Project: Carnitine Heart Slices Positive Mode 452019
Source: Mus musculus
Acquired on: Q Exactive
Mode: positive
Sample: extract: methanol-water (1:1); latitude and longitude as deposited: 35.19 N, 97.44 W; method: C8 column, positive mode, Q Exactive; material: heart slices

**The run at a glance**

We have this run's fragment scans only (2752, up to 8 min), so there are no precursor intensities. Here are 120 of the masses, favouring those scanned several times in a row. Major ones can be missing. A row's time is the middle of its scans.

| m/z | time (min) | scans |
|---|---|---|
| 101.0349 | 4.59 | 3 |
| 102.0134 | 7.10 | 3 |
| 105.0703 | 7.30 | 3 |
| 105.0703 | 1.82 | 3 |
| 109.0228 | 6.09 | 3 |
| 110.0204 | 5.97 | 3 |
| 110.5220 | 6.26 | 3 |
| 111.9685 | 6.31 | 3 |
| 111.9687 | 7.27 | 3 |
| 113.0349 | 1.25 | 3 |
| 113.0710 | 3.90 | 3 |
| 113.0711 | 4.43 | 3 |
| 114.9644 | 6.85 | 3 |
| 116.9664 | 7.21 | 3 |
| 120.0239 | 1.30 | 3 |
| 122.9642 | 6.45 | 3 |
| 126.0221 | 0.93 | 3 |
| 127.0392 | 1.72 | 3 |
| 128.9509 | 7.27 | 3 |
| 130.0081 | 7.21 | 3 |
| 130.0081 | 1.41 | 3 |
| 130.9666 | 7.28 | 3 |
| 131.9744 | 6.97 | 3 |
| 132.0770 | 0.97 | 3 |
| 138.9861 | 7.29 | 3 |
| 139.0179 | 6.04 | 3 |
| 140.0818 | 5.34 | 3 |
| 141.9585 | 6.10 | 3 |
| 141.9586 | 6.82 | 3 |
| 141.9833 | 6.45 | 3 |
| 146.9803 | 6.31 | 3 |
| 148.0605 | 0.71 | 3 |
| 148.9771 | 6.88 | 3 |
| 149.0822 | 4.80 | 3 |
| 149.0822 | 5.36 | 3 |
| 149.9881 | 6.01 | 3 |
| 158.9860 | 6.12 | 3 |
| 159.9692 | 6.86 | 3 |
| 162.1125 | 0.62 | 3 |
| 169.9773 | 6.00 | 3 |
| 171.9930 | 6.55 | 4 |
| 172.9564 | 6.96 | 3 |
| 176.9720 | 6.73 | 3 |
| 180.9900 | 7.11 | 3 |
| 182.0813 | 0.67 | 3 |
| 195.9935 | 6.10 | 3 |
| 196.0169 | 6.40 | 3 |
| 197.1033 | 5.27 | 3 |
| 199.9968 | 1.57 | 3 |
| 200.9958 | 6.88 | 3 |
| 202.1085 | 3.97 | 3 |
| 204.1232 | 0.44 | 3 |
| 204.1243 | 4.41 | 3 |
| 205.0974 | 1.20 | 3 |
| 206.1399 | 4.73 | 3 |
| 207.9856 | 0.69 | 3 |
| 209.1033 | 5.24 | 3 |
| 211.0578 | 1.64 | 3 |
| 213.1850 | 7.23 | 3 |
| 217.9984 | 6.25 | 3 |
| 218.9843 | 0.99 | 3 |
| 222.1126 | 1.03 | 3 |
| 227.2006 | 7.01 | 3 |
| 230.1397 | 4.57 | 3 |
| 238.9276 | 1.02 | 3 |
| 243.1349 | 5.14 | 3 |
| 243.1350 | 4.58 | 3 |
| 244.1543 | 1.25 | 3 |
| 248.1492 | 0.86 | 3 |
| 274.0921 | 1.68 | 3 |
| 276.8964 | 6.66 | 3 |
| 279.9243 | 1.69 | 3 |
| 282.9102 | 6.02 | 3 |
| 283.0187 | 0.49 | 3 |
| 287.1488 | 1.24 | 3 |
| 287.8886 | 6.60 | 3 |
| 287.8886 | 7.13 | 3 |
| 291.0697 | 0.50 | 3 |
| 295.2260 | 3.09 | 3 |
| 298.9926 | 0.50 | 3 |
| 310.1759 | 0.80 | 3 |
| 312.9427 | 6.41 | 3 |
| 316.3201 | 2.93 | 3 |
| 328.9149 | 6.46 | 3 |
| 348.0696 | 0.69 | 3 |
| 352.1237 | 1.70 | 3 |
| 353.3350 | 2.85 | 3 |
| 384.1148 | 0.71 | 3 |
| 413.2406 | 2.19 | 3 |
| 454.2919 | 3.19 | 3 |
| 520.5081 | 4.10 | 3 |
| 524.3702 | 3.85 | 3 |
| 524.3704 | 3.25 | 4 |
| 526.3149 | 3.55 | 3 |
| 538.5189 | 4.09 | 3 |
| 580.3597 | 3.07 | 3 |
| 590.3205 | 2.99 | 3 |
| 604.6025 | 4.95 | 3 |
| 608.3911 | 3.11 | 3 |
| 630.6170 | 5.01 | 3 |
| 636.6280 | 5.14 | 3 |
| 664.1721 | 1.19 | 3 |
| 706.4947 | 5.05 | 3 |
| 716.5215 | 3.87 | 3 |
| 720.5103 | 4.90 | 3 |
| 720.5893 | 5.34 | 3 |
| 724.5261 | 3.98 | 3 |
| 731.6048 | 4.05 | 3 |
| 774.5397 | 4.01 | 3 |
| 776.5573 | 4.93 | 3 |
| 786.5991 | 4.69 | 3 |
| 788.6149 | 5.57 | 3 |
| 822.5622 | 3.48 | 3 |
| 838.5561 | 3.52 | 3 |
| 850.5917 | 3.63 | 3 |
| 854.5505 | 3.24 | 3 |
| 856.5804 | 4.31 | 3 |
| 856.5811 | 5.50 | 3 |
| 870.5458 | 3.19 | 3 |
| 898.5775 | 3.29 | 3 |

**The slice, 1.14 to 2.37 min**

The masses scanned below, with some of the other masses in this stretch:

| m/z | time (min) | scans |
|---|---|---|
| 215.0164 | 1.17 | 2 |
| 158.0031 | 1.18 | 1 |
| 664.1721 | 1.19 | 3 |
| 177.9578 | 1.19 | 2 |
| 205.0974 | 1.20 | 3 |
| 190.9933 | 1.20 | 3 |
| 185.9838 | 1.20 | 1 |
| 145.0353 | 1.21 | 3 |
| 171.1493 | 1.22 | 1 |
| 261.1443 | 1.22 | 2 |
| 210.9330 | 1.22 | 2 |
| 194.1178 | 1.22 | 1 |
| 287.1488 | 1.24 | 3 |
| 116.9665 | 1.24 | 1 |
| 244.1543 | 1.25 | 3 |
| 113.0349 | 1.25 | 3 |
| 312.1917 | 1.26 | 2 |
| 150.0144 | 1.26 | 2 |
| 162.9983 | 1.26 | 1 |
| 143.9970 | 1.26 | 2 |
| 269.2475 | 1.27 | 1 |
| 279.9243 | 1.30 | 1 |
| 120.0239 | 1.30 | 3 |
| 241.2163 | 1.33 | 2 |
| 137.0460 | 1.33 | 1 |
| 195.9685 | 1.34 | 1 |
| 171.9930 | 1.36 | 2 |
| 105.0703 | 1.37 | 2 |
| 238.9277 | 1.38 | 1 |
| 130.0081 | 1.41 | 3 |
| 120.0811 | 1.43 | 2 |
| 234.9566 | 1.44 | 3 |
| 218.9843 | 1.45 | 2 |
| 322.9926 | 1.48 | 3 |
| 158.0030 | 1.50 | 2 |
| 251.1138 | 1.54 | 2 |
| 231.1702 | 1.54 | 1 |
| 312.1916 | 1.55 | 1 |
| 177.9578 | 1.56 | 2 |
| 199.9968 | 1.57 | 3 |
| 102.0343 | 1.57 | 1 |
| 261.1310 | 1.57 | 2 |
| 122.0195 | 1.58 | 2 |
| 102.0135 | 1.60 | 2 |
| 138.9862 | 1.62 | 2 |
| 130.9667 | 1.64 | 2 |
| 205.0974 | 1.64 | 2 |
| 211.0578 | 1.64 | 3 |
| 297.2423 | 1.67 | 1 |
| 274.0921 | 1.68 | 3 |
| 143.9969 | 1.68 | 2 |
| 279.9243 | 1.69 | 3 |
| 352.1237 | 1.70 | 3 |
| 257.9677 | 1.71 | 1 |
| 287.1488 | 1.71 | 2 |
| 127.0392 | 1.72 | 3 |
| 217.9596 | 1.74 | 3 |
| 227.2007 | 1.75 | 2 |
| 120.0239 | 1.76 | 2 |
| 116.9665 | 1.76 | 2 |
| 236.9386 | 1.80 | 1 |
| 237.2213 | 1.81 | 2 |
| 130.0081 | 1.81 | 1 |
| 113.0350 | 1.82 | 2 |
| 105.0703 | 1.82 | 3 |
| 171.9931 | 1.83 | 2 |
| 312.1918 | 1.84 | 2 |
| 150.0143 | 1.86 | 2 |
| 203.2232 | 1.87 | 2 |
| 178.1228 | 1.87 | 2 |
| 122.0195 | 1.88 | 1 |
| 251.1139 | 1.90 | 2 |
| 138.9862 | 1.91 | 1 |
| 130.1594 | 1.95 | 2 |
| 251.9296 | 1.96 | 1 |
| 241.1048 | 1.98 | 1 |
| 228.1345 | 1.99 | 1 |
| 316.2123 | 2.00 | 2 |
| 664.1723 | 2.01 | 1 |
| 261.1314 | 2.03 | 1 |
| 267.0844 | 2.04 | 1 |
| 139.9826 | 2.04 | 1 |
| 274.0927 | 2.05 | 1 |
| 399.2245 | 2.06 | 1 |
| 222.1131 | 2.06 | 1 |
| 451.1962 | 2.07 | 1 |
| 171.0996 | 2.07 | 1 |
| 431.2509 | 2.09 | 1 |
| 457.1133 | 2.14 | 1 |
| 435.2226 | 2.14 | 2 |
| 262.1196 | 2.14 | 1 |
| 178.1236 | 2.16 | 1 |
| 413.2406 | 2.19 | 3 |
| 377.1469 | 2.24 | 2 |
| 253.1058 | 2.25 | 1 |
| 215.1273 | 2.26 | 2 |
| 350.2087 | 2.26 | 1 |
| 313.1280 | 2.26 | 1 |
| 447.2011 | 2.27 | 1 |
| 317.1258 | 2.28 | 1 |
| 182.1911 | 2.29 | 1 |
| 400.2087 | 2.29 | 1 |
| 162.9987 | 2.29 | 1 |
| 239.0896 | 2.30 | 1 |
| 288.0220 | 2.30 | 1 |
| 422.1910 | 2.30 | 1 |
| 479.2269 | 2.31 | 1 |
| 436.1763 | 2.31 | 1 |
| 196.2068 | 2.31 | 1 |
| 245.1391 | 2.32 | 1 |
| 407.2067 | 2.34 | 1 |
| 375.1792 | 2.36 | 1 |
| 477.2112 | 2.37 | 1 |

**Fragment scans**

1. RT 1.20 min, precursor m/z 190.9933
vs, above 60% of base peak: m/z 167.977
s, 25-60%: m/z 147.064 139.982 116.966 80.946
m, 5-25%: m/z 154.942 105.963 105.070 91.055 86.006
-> Reads as inorganic or metal-containing ion. A better scan would help confirm this. Confidence 0.78.

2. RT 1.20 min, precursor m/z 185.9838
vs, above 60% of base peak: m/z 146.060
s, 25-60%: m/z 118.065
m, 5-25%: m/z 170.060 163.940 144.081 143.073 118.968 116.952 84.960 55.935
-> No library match. No formula scored well.

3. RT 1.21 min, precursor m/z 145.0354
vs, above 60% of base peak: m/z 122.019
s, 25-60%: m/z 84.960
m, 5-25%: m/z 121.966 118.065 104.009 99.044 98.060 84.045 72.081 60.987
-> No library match. No formula scored well. Small ions: 99.044 C5H7O2+.

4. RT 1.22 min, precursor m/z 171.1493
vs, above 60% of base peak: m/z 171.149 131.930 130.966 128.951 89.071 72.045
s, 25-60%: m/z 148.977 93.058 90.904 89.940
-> Best ion formula, uncertain: C9H19N2O+. A better scan would help confirm this.

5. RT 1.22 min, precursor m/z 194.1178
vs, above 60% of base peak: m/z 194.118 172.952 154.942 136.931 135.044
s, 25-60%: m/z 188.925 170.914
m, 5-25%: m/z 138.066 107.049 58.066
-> C11H16NO2+; most likely C11H15NO2 as [M+H]+. No structure assigned. Some main peaks are unassigned, so the spectrum may be mixed.

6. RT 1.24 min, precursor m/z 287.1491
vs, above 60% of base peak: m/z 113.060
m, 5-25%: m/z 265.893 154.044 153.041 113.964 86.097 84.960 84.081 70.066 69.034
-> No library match. Ranked ion formulas (unconfirmed): C15H19N4O2+, score 0.17. Small ions: 113.060 C6H9O2+, 86.097 C5H12N+, 84.081 C5H10N+, 70.066 C4H8N+, 69.034 C4H5O+.

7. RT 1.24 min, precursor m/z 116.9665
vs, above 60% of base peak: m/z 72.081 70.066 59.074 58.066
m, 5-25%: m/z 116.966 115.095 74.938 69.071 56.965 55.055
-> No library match. No formula scored well.

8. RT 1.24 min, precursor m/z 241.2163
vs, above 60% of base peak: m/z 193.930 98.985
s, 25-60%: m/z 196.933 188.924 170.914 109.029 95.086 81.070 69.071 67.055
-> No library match. No formula scored well. Small ions: 95.086 C7H11+, 81.070 C6H9+, 69.071 C5H9+, 67.055 C5H7+.

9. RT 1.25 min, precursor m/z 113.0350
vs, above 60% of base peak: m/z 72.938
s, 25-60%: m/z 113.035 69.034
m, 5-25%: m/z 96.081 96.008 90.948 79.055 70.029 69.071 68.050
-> Best ion formula, uncertain: C4H5N2O2+. A better scan would help confirm this.

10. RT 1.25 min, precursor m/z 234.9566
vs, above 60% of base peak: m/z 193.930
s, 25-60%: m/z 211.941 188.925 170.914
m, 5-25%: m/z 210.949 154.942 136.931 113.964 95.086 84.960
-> Reads as inorganic or metal-containing ion. Confidence 0.80.

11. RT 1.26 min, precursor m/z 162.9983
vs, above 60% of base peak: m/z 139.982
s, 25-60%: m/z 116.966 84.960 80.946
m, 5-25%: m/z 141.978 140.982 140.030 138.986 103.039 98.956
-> Reads as inorganic or metal-containing ion. Confidence 0.80.

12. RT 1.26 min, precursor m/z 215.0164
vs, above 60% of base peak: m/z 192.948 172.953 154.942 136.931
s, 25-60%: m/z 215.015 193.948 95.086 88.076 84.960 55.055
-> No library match. No formula scored well.

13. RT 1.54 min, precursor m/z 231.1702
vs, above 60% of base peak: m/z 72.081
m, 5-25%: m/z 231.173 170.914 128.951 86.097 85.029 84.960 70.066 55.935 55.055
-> Best ion formula, uncertain: C11H23N2O3+. The call may need more than this one scan. Confidence 0.74.
Annotated peaks: 55.055: C4H7+; 70.066: C4H8N+; 72.081: C4H10N+; 85.029: C4H5O2+; 86.097: C5H12N+; 231.173: C11H23N2O3+ (precursor)

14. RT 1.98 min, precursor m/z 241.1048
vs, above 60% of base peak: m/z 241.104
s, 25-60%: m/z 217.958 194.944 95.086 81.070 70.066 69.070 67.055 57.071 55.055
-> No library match. No formula scored well. Small ions: 95.086 C7H11+, 81.070 C6H9+, 70.066 C4H8N+, 69.070 C5H9+, 67.055 C5H7+, 57.071 C4H9+, 55.055 C4H7+.

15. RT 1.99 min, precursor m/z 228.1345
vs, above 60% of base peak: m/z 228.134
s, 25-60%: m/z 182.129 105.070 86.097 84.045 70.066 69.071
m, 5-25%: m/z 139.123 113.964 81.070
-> Best ion formula, uncertain: C10H18N3O3+. The call may need more than this one scan. Confidence 0.78.
Annotated peaks: 69.071: C5H9+; 70.066: C4H8N+; 81.070: C6H9+; 84.045: C4H6NO+; 86.097: C5H12N+; 105.070: C8H9+; 139.123: C8H15N2+; 182.129: C9H16N3O+; 228.134: C10H18N3O3+ (precursor)

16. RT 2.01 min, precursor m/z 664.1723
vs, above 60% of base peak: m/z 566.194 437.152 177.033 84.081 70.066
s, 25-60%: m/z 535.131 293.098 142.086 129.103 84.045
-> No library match. No formula scored well. Mass differences fit C5H7NO3 to 535.131. Small ions: 129.103 C6H13N2O+, 84.081 C5H10N+, 84.045 C4H6NO+, 70.066 C4H8N+.

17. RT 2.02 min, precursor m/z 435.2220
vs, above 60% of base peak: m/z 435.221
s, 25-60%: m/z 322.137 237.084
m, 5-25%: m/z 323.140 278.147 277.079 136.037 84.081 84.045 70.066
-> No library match. No formula scored well. Small ions: 84.081 C5H10N+, 84.045 C4H6NO+, 70.066 C4H8N+.

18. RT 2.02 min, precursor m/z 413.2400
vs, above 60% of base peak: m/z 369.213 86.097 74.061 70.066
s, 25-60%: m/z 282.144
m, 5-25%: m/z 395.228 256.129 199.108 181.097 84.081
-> Best ion formula, uncertain: C19H33N4O6+. Confidence 0.59.
Annotated peaks: 70.066: C4H8N+; 74.061: C3H8NO+; 84.081: C5H10N+; 86.097: C5H12N+; 181.097: C9H13N2O2+; 199.108: C9H15N2O3+; 256.129: C11H18N3O4+; 282.144: C13H20N3O4+; 369.213: C17H29N4O5+; 395.228: C19H31N4O5+

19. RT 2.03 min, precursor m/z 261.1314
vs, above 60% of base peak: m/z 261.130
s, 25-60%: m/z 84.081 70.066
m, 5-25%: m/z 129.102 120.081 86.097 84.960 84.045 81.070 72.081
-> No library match. No formula scored well. Small ions: 120.081 C8H10N+, 86.097 C5H12N+, 84.081 C5H10N+, 84.045 C4H6NO+, 81.070 C6H9+, 72.081 C4H10N+, 70.066 C4H8N+.

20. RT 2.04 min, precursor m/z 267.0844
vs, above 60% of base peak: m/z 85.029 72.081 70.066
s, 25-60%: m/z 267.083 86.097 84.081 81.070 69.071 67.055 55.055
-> Composition C12H12N4NaO2+; not identified further. This ion alone may not settle the call. Confidence 0.95.
Annotated peaks: 55.055: C4H7+; 67.055: C5H7+; 69.071: C5H9+; 70.066: C4H8N+; 81.070: C6H9+; 85.029: C4H5O2+; 267.083: C12H12N4NaO2+ (precursor)

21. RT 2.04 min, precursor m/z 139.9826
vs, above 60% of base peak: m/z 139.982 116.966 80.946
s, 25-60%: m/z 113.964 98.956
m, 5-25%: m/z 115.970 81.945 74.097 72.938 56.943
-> Reads as inorganic or metal-containing ion. Confidence 0.80.

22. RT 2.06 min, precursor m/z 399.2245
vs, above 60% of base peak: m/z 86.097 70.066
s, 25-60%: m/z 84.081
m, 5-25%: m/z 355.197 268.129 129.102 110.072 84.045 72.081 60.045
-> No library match. No formula scored well. Small ions: 110.072 C5H8N3+, 86.097 C5H12N+, 84.081 C5H10N+, 84.045 C4H6NO+, 72.081 C4H10N+, 70.066 C4H8N+, 60.045 C2H6NO+.

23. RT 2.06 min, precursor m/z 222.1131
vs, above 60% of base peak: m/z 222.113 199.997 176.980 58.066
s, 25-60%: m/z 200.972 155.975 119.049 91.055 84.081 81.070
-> Best ion formula, uncertain: C12H16NO3+. A better scan would help confirm this. Confidence 0.71.
Annotated peaks: 58.066: C3H8N+; 81.070: C6H9+; 84.081: C5H10N+; 91.055: C7H7+; 119.049: C8H7O+; 222.113: C12H16NO3+ (precursor)

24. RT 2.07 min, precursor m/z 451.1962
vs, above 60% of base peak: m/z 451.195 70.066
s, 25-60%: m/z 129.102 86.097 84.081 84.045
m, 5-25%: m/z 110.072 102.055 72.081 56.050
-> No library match. Ranked ion formulas (unconfirmed): C24H27N4O5+, score 0.18. Small ions: 110.072 C5H8N3+, 102.055 C4H8NO2+, 86.097 C5H12N+, 84.081 C5H10N+, 84.045 C4H6NO+, 72.081 C4H10N+, 70.066 C4H8N+, 56.050 C3H6N+.

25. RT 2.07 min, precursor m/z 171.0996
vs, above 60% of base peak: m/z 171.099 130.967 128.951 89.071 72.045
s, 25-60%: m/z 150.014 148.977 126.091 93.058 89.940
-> Best ion formula, uncertain: C12H12N+. The selected precursor is its M+1 isotope peak.

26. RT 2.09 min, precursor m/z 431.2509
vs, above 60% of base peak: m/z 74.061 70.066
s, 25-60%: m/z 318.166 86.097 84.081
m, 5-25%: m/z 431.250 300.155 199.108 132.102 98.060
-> C19H35N4O7+; most likely C19H34N4O7 as [M+H]+. No structure assigned. Confidence 0.89.
Ranked candidates for C19H34N4O7 [M+H]+: CCC(C)C(NC(=O)C(NC(=O)C1CCCN1C(=O)C(N)C(C)O)C(C)O)C(=O)O (in silico): 0.07; CC(C)CC(NC(=O)C(NC(=O)C1CCCN1C(=O)C(N)C(C)O)C(C)O)C(=O)O (in silico): 0.06; none of these: 0.87
Annotated peaks: 70.066: C4H8N+; 74.061: C3H8NO+; 84.081: C5H10N+; 86.097: C5H12N+; 98.060: C5H8NO+; 132.102: C6H14NO2+; 199.108: C9H15N2O3+; 300.155: C13H22N3O5+; 318.166: C13H24N3O6+; 431.250: C19H35N4O7+ (precursor)

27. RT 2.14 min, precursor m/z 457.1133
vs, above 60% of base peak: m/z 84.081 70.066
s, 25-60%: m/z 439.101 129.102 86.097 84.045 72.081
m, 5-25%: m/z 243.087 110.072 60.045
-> [M+H]+ of C17H21N4O9P; best candidate, uncertain: flavin mononucleotide, Cc1cc2nc3c(O)nc(=O)nc-3n(CC(O)C(O)C(O)COP(=O)(O)O)c2cc1C. Confidence 0.60.
Ranked candidates for C17H21N4O9P [M+H]+: flavin mononucleotide, Cc1cc2nc3c(O)nc(=O)nc-3n(CC(O)C(O)C(O)COP(=O)(O)O)c2cc1C: 0.60; Cc1cc2nc3c(=O)[nH]c(=O)nc-3n(CC(O)C(OP(=O)(O)O)C(O)CO)c2cc1C: 0.14; Cc1cc2nc3c(=O)[nH]c(=O)nc-3n(CC(O)C(O)C(CO)OP(=O)(O)O)c2cc1C: 0.09; Cc1ccc2c(nc3c(=O)[nH]c(=O)nc-3n2CC(O)C(O)C(O)COP(=O)(O)O)c1C: 0.06; Cc1cc2nc3c(=O)n(P(=O)(O)O)c(=O)nc-3n(CC(O)C(O)C(O)CO)c2cc1C: 0.05; none of these: 0.06
Annotated peaks: 60.045: C2H6NO+; 70.066: C4H8N+; 72.081: C4H10N+; 84.045: C4H6NO+; 84.081: C5H10N+; 86.097: C5H12N+; 110.072: C5H8N3+; 129.102: C6H13N2O+; 439.101: C17H20N4O8P+

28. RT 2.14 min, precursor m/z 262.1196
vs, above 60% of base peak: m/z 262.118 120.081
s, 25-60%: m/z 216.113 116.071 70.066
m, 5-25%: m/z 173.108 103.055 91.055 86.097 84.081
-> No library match. Ranked ion formulas (unconfirmed): C11H21NO4P+, score 0.37. Small ions: 173.108 C11H13N2+, 120.081 C8H10N+, 116.071 C5H10NO2+, 103.055 C8H7+, 91.055 C7H7+, 86.097 C5H12N+, 84.081 C5H10N+, 70.066 C4H8N+.

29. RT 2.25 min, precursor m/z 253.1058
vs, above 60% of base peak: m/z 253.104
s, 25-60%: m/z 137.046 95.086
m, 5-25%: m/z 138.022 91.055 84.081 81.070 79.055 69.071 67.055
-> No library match. No formula scored well. Mass differences fit C6H10O5 to 91.055. Small ions: 95.086 C7H11+, 91.055 C7H7+, 84.081 C5H10N+, 81.070 C6H9+, 79.055 C6H7+, 69.071 C5H9+, 67.055 C5H7+.

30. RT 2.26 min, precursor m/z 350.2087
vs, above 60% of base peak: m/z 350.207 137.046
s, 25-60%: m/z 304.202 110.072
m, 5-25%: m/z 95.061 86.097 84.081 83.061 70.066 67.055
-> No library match. No formula scored well. Small ions: 110.072 C5H8N3+, 95.061 C5H7N2+, 86.097 C5H12N+, 84.081 C5H10N+, 83.061 C4H7N2+, 70.066 C4H8N+, 67.055 C5H7+.

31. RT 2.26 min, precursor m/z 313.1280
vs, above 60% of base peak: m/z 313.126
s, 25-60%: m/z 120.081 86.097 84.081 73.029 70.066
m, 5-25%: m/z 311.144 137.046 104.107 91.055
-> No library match. No formula scored well. Small ions: 137.046 C5H5N4O+, 120.081 C8H10N+, 104.107 C5H14NO+, 91.055 C7H7+, 86.097 C5H12N+, 84.081 C5H10N+, 73.029 C3H5O2+, 70.066 C4H8N+.

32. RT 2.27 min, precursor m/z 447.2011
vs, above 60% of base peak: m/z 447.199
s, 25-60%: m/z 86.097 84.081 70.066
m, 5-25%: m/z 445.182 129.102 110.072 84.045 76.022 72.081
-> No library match. Ranked ion formulas (unconfirmed): C17H31N6O6S+, score 0.18; C25H27N4O4+, score 0.11. Small ions: 110.072 C5H8N3+, 86.097 C5H12N+, 84.081 C5H10N+, 84.045 C4H6NO+, 72.081 C4H10N+, 70.066 C4H8N+.

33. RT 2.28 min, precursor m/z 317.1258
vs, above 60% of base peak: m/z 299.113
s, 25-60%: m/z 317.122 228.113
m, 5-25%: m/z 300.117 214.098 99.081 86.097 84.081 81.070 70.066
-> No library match. No formula scored well. Small ions: 99.081 C6H11O+, 86.097 C5H12N+, 84.081 C5H10N+, 81.070 C6H9+, 70.066 C4H8N+.

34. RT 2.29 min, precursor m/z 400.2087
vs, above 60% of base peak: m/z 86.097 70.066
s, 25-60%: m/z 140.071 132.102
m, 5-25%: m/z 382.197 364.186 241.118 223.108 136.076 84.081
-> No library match. Ranked ion formulas (unconfirmed): C18H30N3O7+, score 0.10. Small ions: 86.097 C5H12N+, 84.081 C5H10N+, 70.066 C4H8N+.

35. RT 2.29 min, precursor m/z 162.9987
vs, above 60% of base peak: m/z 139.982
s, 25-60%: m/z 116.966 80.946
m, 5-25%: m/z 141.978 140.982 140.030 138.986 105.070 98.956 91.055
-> Reads as inorganic or metal-containing ion. Confidence 0.80.

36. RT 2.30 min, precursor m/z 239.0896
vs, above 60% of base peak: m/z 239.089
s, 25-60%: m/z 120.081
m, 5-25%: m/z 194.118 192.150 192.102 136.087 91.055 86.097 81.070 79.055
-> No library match. No formula scored well. Small ions: 136.087 C7H10N3+, 120.081 C8H10N+, 86.097 C5H12N+, 81.070 C6H9+, 79.055 C6H7+.

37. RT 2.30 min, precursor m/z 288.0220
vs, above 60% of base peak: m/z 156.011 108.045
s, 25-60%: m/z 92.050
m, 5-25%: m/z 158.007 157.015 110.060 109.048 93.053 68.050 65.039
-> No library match. No formula scored well. Small ions: 108.045 C6H6NO+, 68.050 C4H6N+, 65.039 C5H5+.

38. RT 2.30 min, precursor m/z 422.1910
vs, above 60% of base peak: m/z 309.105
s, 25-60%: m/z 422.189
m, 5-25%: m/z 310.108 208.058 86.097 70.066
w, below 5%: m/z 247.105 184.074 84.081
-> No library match. No formula scored well. Small ions: 86.097 C5H12N+, 70.066 C4H8N+.

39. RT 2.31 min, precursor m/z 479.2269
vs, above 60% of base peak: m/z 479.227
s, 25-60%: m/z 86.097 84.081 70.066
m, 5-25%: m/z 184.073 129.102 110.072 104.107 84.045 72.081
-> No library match. No formula scored well. Small ions: 110.072 C5H8N3+, 104.107 C5H14NO+, 86.097 C5H12N+, 84.081 C5H10N+, 84.045 C4H6NO+, 72.081 C4H10N+, 70.066 C4H8N+.

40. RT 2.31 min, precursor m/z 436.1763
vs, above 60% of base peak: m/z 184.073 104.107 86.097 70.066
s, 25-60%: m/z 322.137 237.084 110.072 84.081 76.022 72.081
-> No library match. No formula scored well. Small ions: 110.072 C5H8N3+, 104.107 C5H14NO+, 86.097 C5H12N+, 84.081 C5H10N+, 72.081 C4H10N+, 70.066 C4H8N+.

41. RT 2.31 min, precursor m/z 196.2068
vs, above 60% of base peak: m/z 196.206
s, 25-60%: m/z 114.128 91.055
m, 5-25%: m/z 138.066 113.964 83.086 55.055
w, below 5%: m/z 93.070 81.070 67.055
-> C13H26N+; most likely C13H25N as [M+H]+. No structure assigned. Confidence 0.82.
Ranked candidates for C13H25N [M+H]+: N,N-Dicyclohexylmethylamine, CN(C1CCCCC1)C1CCCCC1: 0.15; none of these: 0.85
Annotated peaks: 55.055: C4H7+; 67.055: C5H7+; 81.070: C6H9+; 83.086: C6H11+; 93.070: C7H9+; 114.128: C7H16N+; 196.206: C13H26N+ (precursor)

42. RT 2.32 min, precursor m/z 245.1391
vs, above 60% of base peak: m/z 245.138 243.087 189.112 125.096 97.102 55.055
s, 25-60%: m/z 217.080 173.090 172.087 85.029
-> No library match. No formula scored well. Small ions: 172.087 C10H10N3+, 97.102 C7H13+, 85.029 C4H5O2+, 55.055 C4H7+.

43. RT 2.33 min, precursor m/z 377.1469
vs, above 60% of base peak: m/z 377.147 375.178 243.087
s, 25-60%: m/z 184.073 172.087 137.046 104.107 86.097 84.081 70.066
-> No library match. No formula scored well. Small ions: 172.087 C10H10N3+, 104.107 C5H14NO+, 86.097 C5H12N+, 84.081 C5H10N+, 70.066 C4H8N+.

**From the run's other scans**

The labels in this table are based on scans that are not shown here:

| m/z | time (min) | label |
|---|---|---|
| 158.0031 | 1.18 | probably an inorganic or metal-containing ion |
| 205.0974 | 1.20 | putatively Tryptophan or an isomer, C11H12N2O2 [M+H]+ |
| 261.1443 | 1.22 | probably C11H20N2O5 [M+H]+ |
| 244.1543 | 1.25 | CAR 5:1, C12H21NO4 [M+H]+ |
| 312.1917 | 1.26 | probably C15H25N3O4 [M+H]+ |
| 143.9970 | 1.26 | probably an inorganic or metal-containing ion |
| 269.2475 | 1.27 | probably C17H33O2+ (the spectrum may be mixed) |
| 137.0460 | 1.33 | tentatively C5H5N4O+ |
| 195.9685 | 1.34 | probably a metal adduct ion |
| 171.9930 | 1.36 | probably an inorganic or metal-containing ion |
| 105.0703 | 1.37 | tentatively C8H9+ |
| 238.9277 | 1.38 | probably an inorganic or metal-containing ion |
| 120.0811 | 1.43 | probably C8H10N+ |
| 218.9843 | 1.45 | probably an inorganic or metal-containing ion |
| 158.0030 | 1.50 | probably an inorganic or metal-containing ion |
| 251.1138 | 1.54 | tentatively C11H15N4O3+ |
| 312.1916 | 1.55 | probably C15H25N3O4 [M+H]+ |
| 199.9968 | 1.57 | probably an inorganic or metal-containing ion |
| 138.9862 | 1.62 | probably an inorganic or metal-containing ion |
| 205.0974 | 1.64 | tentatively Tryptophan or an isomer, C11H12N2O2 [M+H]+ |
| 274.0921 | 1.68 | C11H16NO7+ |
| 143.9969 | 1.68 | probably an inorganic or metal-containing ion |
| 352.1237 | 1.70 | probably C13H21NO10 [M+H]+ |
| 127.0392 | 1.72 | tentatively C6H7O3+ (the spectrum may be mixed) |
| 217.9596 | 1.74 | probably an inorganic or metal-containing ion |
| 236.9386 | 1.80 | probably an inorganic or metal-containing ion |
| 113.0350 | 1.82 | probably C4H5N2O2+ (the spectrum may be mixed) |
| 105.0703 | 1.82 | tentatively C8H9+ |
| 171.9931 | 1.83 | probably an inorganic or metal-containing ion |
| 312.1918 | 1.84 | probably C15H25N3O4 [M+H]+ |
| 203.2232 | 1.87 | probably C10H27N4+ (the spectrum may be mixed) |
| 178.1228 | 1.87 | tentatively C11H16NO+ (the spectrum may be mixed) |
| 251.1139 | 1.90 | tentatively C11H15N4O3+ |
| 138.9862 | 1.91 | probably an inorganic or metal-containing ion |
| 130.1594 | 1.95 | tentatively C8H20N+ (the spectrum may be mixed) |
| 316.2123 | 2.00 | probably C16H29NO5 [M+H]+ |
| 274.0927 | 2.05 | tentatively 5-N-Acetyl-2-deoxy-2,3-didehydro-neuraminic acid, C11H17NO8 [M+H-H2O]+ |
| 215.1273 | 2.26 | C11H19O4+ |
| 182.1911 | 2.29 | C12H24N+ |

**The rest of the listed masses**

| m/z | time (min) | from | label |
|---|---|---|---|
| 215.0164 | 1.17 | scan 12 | unassigned |
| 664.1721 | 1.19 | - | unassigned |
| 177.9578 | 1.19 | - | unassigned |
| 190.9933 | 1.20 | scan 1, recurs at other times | probably an inorganic or metal-containing ion (perhaps background, or a peak's tail) |
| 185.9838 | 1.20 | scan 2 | unassigned |
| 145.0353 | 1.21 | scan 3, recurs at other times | unassigned (perhaps background, or a peak's tail) |
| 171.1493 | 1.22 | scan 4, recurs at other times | tentatively C9H19N2O+ (perhaps background, or a peak's tail) |
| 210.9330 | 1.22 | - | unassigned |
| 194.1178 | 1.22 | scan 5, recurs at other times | probably C11H15NO2 [M+H]+ (the spectrum may be mixed) (perhaps background, or a peak's tail) |
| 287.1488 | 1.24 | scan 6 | unassigned |
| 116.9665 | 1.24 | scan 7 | unassigned |
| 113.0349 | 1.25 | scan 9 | tentatively C4H5N2O2+ |
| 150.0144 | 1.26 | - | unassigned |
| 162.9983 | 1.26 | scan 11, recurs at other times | probably an inorganic or metal-containing ion (perhaps background, or a peak's tail) |
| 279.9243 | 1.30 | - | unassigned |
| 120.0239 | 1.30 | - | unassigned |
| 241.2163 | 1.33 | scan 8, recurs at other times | unassigned (perhaps background, or a peak's tail) |
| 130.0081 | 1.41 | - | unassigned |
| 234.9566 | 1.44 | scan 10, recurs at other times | probably an inorganic or metal-containing ion (perhaps background, or a peak's tail) |
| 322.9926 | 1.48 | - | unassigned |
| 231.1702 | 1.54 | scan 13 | tentatively C11H23N2O3+ |
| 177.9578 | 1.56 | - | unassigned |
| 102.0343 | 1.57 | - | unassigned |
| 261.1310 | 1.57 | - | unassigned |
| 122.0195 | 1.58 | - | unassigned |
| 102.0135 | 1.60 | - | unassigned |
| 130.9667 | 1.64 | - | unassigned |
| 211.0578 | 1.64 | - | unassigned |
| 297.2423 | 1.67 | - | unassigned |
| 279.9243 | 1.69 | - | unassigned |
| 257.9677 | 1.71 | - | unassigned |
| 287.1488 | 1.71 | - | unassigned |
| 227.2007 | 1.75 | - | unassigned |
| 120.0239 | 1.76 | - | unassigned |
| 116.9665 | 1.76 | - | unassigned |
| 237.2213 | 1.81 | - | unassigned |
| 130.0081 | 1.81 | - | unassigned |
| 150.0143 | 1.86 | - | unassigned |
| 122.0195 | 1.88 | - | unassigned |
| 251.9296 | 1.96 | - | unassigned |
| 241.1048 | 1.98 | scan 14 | unassigned |
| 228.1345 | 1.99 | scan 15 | tentatively C10H18N3O3+ |
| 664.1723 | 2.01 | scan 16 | unassigned |
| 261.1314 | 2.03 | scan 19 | unassigned |
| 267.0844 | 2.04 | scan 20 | probably C12H12N4NaO2+ |
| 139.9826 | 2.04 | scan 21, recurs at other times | probably an inorganic or metal-containing ion (perhaps background, or a peak's tail) |
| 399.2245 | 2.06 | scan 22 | unassigned |
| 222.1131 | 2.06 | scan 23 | tentatively C12H16NO3+ |
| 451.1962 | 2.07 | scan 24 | unassigned |
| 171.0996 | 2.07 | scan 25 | perhaps an isotope peak of C12H12N+ |
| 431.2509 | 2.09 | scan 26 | probably C19H34N4O7 [M+H]+ |
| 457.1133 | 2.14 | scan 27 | tentatively flavin mononucleotide, C17H21N4O9P [M+H]+ |
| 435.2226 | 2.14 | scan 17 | unassigned |
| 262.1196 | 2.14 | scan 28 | unassigned |
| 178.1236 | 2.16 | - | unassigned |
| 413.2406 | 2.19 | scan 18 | tentatively C19H33N4O6+ |
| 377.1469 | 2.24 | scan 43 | unassigned |
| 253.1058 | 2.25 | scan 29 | unassigned |
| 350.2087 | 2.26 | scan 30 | unassigned |
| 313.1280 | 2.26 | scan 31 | unassigned |
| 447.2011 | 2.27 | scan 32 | unassigned |
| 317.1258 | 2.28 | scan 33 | unassigned |
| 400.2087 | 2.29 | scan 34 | unassigned |
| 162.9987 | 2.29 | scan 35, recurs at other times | probably an inorganic or metal-containing ion (perhaps background, or a peak's tail) |
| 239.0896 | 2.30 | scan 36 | unassigned |
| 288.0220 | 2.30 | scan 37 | unassigned |
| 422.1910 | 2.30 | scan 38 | unassigned |
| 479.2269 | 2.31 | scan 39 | unassigned |
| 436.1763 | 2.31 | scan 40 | unassigned |
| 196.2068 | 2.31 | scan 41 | probably C13H25N [M+H]+ |
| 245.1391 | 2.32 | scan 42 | unassigned |
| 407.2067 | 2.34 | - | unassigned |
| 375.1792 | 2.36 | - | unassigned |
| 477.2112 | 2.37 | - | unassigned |